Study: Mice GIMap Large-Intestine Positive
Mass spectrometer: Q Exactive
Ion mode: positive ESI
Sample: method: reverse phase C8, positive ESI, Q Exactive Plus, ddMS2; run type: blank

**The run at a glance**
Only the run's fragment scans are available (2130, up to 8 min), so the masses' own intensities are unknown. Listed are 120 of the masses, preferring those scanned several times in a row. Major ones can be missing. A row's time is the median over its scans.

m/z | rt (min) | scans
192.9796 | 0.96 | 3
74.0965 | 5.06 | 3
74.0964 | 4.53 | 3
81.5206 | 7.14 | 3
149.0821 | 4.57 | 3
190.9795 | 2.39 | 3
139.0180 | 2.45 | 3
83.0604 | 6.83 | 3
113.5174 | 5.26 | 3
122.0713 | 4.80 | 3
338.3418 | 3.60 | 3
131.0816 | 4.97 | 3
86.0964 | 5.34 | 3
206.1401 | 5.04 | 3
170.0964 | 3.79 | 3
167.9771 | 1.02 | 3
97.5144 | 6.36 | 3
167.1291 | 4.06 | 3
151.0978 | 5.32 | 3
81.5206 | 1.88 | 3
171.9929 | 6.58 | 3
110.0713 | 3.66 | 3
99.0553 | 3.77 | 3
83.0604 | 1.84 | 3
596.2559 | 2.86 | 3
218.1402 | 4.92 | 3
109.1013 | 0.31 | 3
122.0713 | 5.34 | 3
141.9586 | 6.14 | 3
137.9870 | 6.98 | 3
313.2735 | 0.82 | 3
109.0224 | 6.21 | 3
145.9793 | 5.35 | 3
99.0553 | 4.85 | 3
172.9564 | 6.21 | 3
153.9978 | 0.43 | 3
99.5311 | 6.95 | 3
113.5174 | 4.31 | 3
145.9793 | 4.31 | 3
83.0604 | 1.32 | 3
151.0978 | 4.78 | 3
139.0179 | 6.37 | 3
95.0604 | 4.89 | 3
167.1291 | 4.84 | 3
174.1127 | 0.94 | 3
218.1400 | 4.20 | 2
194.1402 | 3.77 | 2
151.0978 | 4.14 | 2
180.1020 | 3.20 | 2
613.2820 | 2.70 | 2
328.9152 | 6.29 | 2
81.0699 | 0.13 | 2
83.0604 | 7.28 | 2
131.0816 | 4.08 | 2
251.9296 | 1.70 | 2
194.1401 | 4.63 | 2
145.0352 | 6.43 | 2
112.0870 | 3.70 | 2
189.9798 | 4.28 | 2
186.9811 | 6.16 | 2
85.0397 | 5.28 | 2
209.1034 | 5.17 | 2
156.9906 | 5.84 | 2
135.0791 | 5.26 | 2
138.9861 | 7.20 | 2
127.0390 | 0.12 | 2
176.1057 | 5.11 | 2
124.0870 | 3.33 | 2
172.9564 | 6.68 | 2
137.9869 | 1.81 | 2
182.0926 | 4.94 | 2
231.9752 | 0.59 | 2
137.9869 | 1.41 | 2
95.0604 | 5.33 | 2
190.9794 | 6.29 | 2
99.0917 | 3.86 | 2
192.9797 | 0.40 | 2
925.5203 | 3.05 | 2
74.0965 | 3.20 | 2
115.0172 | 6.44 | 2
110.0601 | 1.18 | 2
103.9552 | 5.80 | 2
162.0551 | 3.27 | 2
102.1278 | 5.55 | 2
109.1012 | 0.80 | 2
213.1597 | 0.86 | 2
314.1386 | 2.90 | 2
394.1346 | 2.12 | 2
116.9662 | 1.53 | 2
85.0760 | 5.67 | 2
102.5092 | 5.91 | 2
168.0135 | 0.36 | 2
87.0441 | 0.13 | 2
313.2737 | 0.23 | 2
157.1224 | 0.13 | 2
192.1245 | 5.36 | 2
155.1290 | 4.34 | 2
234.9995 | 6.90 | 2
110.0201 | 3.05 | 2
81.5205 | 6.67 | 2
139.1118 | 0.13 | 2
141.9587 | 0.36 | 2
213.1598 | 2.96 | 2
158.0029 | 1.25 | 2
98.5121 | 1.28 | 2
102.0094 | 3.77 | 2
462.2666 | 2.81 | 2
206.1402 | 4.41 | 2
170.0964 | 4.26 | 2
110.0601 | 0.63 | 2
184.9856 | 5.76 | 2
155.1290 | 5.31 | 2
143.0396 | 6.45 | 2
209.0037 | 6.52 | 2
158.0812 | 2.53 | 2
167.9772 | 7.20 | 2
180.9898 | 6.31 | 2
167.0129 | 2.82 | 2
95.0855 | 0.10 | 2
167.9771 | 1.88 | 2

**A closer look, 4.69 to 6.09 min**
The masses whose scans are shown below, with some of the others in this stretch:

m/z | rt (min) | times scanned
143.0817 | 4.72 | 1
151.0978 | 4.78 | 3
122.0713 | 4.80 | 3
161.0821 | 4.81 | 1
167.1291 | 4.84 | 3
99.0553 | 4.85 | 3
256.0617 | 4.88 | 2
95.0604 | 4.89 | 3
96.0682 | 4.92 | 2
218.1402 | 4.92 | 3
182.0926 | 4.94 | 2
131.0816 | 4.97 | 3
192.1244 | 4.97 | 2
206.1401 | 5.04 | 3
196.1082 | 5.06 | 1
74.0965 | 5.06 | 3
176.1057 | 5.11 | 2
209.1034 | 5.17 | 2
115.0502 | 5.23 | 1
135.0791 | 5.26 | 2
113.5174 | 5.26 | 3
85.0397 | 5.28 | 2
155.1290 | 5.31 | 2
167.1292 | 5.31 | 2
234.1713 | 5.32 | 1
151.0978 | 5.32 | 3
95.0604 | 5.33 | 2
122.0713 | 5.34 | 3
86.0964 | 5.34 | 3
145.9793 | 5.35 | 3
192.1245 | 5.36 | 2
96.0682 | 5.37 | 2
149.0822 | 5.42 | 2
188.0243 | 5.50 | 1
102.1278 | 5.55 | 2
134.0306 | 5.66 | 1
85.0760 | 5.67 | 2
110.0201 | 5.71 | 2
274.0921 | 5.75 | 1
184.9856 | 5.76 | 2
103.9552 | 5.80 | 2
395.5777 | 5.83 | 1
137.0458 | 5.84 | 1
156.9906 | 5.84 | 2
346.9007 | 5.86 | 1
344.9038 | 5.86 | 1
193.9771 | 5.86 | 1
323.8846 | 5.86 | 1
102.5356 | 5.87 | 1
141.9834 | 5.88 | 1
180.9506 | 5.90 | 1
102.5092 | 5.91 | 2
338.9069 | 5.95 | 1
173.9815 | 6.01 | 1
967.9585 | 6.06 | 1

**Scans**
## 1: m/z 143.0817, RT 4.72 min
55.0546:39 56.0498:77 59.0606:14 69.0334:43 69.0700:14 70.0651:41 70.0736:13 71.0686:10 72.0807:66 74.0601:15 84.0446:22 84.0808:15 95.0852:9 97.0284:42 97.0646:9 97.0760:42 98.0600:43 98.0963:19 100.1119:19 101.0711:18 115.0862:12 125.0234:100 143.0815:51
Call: Composition C6H11N2O2+; not identified further.
Peaks: m/z 143.0815 C6H11N2O2+ (precursor) | m/z 115.0862 C5H11N2O+ loss of CO | m/z 101.0711 C4H9N2O+ loss of C2H2O | m/z 98.0600 C5H8NO+ loss of CH3NO | m/z 97.0760 C5H9N2+ loss of CH2O2 | m/z 97.0284 C5H5O2+ loss of CH6N2 | m/z 84.0808 C5H10N+ loss of CHNO2 | m/z 84.0446 C4H6NO+ loss of C2H5NO | m/z 74.0601 C3H8NO+ loss of C3H3NO | m/z 72.0807 C4H10N+ loss of C2HNO2 | m/z 70.0651 C4H8N+ loss of C2H3NO2 | m/z 69.0700 C5H9+ loss of CH2N2O2 | m/z 69.0334 C4H5O+ loss of C2H6N2O | m/z 59.0606 C2H7N2+ loss of C4H4O2 | m/z 56.0498 C3H6N+ loss of C3H5NO2 | m/z 55.0546 C4H7+ loss of C2H4N2O2

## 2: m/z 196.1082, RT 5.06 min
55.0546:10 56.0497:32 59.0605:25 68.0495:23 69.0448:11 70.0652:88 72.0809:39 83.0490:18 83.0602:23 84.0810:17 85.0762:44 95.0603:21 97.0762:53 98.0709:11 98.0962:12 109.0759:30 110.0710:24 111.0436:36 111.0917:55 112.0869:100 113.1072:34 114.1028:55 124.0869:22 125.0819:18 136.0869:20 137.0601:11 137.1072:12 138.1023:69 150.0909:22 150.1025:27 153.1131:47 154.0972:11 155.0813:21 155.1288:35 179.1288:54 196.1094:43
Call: [M+H]+ of C9H13N3O2; best candidate, uncertain: 1-(1H-imidazol-5-ylmethyl)pyrrolidine-2-carboxylic acid, O=C(O)C1CCCN1Cc1cnc[nH]1.
Structure candidates for C9H13N3O2 [M+H]+, most likely first: 1-(1H-imidazol-5-ylmethyl)pyrrolidine-2-carboxylic acid, O=C(O)C1CCCN1Cc1cnc[nH]1, p=56% | 3-(1H-imidazol-5-yl)-2-(prop-2-enylamino)propanoic acid, C=CCNC(Cc1cnc[nH]1)C(=O)O, p=5% | not listed, p=39%
Peaks: m/z 196.1094 C9H14N3O2+ (precursor) | m/z 155.0813 C7H11N2O2+ loss of C2H3N | m/z 154.0972 C7H12N3O+ loss of C2H2O | m/z 150.1025 C8H12N3+ loss of CH2O2 | m/z 138.1023 C7H12N3+ loss of C2H2O2 | m/z 137.1072 C8H13N2+ loss of CHNO2 | m/z 137.0601 C8H9O2+ loss of CH5N3 | m/z 136.0869 C7H10N3+ loss of C2H4O2 | m/z 124.0869 C6H10N3+ loss of C3H4O2 | m/z 114.1028 C5H12N3+ loss of C4H2O2 | m/z 113.1072 C6H13N2+ loss of C3HNO2 | m/z 112.0869 C5H10N3+ loss of C4H4O2 | m/z 111.0917 C6H11N2+ loss of C3H3NO2 | m/z 111.0436 C6H7O2+ loss of C3H7N3 | m/z 110.0710 C5H8N3+ loss of C4H6O2 | m/z 109.0759 C6H9N2+ loss of C3H5NO2 | m/z 98.0962 C6H12N+ loss of C3H2N2O2 | m/z 98.0709 C4H8N3+ loss of C5H6O2 | m/z 97.0762 C5H9N2+ loss of C4H5NO2 | m/z 95.0603 C5H7N2+ | m/z 85.0762 C4H9N2+ | m/z 84.0810 C5H10N+ | m/z 83.0602 C4H7N2+ | m/z 83.0490 C5H7O+ | m/z 72.0809 C4H10N+ | m/z 70.0652 C4H8N+ | m/z 69.0448 C3H5N2+ | m/z 68.0495 C4H6N+ | m/z 59.0605 C2H7N2+ | m/z 56.0497 C3H6N+ | m/z 55.0546 C4H7+

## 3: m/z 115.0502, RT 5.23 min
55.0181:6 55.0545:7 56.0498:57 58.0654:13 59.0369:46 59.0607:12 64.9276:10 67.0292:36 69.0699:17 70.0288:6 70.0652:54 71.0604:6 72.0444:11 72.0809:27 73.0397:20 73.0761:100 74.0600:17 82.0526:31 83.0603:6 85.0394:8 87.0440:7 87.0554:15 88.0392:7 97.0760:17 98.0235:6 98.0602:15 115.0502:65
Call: Ion formula probably C4H7N2O2+.

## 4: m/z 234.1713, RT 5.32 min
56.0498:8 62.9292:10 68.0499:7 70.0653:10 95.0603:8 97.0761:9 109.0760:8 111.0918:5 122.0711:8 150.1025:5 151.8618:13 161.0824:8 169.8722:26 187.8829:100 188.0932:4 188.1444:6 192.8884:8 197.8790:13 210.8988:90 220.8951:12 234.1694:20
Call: Ion formula probably C12H20N5+. This ion alone may not settle the call. Much of the strong signal is not assigned to this ion.

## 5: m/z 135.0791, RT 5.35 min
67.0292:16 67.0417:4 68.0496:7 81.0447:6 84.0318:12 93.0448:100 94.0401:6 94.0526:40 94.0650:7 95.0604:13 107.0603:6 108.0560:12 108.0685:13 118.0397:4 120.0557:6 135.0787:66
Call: Neutral losses: HCN to 108.0685. By mass alone: 120.0557 C6H6N3+, 108.0560 C5H6N3+, 107.0603 C6H7N2+, 95.0604 C5H7N2+, 94.0650 C6H8N+, 94.0401 C4H4N3+, 93.0448 C5H5N2+, 81.0447 C4H5N2+, 68.0496 C4H6N+, 67.0292 C3H3N2+.

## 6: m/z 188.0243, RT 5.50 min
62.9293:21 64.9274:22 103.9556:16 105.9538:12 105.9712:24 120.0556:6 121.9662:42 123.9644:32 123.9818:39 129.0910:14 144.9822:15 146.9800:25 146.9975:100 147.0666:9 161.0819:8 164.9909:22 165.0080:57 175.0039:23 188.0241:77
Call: Probably not a sample metabolite as such: iron adduct ion, FeC5H12N2O2+. A better scan would help confirm this.

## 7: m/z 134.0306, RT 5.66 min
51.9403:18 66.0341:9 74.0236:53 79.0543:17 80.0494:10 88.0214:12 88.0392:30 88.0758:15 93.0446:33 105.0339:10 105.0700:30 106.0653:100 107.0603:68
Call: By mass alone: 88.0392 C3H6NO2+, 74.0236 C2H4NO2+.

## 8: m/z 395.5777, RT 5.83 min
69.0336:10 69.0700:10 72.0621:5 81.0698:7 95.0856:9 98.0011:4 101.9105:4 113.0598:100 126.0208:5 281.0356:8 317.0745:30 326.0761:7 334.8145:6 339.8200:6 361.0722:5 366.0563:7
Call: By mass alone: 113.0598 C6H9O2+, 95.0856 C7H11+, 81.0698 C6H9+, 69.0700 C5H9+, 69.0336 C4H5O+.

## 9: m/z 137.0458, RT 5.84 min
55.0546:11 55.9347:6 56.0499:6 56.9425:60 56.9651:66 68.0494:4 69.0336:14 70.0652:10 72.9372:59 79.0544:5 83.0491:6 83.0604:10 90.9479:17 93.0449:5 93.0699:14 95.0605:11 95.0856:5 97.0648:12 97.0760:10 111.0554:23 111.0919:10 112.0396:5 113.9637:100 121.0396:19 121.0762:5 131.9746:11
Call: Ion formula probably C5H5N4O+. This spectrum alone may not be enough to confirm it. Much of the strong signal is not assigned to this ion.

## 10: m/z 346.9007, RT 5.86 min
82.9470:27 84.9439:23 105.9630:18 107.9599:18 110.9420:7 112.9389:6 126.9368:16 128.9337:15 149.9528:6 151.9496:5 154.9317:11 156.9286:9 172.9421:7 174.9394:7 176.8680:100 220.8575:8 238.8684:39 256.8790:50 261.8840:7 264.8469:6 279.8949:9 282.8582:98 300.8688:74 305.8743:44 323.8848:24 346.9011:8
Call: Likely inorganic or metal-containing ion.

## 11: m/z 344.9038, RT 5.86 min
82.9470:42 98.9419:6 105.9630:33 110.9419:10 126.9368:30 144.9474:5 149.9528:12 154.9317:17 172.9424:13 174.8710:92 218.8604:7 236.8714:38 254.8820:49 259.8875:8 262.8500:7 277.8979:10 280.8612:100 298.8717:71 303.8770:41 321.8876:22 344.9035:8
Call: Likely inorganic or metal-containing ion.

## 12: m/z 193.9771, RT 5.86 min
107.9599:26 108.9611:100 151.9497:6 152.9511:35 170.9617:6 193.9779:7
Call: Likely inorganic or metal-containing ion.

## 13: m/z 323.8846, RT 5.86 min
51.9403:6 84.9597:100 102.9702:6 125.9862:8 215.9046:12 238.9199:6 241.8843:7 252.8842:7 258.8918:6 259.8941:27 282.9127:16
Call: Likely inorganic or metal-containing ion.

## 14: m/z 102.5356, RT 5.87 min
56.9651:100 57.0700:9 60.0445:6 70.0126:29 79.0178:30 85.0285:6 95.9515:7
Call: Not annotated.

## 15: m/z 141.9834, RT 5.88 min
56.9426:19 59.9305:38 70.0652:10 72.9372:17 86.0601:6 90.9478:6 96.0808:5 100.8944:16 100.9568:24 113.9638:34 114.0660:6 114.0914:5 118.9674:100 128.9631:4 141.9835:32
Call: Likely inorganic or metal-containing ion. A better scan would help confirm this.

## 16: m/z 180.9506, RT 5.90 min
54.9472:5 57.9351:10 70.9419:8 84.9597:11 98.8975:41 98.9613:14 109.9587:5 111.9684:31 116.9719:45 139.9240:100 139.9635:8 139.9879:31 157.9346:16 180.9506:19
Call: Likely inorganic or metal-containing ion.

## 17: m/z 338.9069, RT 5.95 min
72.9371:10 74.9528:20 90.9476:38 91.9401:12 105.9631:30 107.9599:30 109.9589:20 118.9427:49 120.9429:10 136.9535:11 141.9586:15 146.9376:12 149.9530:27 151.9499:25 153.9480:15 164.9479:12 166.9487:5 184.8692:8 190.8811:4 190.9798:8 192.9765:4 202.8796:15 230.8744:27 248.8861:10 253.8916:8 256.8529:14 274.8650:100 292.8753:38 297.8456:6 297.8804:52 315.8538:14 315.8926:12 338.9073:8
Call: Likely inorganic or metal-containing ion.

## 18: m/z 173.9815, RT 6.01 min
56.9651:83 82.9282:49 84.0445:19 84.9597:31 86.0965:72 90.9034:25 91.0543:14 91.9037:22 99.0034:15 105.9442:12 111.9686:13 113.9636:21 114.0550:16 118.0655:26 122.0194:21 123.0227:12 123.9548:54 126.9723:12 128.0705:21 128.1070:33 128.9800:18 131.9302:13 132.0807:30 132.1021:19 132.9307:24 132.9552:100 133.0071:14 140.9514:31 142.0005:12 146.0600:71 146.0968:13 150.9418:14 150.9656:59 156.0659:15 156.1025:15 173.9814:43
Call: Unassigned.

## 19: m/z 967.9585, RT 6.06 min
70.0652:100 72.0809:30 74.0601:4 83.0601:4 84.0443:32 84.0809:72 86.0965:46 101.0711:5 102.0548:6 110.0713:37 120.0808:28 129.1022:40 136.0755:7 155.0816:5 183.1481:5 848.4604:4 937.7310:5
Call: By mass alone: 136.0755 C8H10NO+, 129.1022 C6H13N2O+, 120.0808 C8H10N+, 110.0713 C5H8N3+, 102.0548 C4H8NO2+, 86.0965 C5H12N+, 84.0809 C5H10N+, 84.0443 C4H6NO+, 72.0809 C4H10N+, 70.0652 C4H8N+. Often a marker: 120.0808 (phenylalanine immonium), 110.0713 (histidine immonium), 86.0965 (leucine or isoleucine immonium); isomers are possible.

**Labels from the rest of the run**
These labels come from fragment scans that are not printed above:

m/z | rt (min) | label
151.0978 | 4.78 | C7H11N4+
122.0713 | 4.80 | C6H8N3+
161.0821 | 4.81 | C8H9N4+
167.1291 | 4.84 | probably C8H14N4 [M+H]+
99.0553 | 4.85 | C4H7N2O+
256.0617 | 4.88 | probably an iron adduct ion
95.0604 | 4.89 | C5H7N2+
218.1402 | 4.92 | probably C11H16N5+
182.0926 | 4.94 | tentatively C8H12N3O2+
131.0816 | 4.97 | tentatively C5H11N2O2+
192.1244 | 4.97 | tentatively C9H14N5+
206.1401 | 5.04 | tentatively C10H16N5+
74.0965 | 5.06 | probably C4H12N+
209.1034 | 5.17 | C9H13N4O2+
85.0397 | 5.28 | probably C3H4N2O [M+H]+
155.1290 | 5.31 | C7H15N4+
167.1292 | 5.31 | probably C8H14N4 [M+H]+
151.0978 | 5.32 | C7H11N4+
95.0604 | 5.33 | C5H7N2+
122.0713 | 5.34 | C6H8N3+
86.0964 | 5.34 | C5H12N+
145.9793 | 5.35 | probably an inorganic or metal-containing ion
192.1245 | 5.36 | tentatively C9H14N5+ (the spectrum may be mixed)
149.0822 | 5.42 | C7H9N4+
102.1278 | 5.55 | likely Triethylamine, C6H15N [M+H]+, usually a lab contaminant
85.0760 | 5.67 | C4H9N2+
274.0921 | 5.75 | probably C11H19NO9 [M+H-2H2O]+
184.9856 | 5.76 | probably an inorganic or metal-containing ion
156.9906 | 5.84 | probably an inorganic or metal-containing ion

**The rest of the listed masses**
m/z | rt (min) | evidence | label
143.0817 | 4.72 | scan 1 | C6H11N2O2+
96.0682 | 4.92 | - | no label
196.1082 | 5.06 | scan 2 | tentatively 1-(1H-imidazol-5-ylmethyl)pyrrolidine-2-carboxylic acid, C9H13N3O2 [M+H]+
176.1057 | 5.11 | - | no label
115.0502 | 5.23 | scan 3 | tentatively C4H7N2O2+
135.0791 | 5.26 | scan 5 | no label
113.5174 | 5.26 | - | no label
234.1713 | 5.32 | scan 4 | tentatively C12H20N5+ (the spectrum may be mixed)
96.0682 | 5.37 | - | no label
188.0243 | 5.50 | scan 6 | probably an iron adduct ion
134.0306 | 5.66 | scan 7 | no label
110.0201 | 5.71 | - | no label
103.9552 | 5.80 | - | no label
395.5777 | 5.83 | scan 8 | no label
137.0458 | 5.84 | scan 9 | tentatively C5H5N4O+ (the spectrum may be mixed)
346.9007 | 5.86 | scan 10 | probably an inorganic or metal-containing ion
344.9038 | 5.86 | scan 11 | probably an inorganic or metal-containing ion
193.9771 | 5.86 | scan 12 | probably an inorganic or metal-containing ion
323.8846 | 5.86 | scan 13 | probably an inorganic or metal-containing ion
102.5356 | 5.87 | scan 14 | no label
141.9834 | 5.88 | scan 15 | probably an inorganic or metal-containing ion
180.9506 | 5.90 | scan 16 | probably an inorganic or metal-containing ion
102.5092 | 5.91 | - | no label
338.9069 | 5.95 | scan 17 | probably an inorganic or metal-containing ion
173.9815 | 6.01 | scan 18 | no label
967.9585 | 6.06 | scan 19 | no label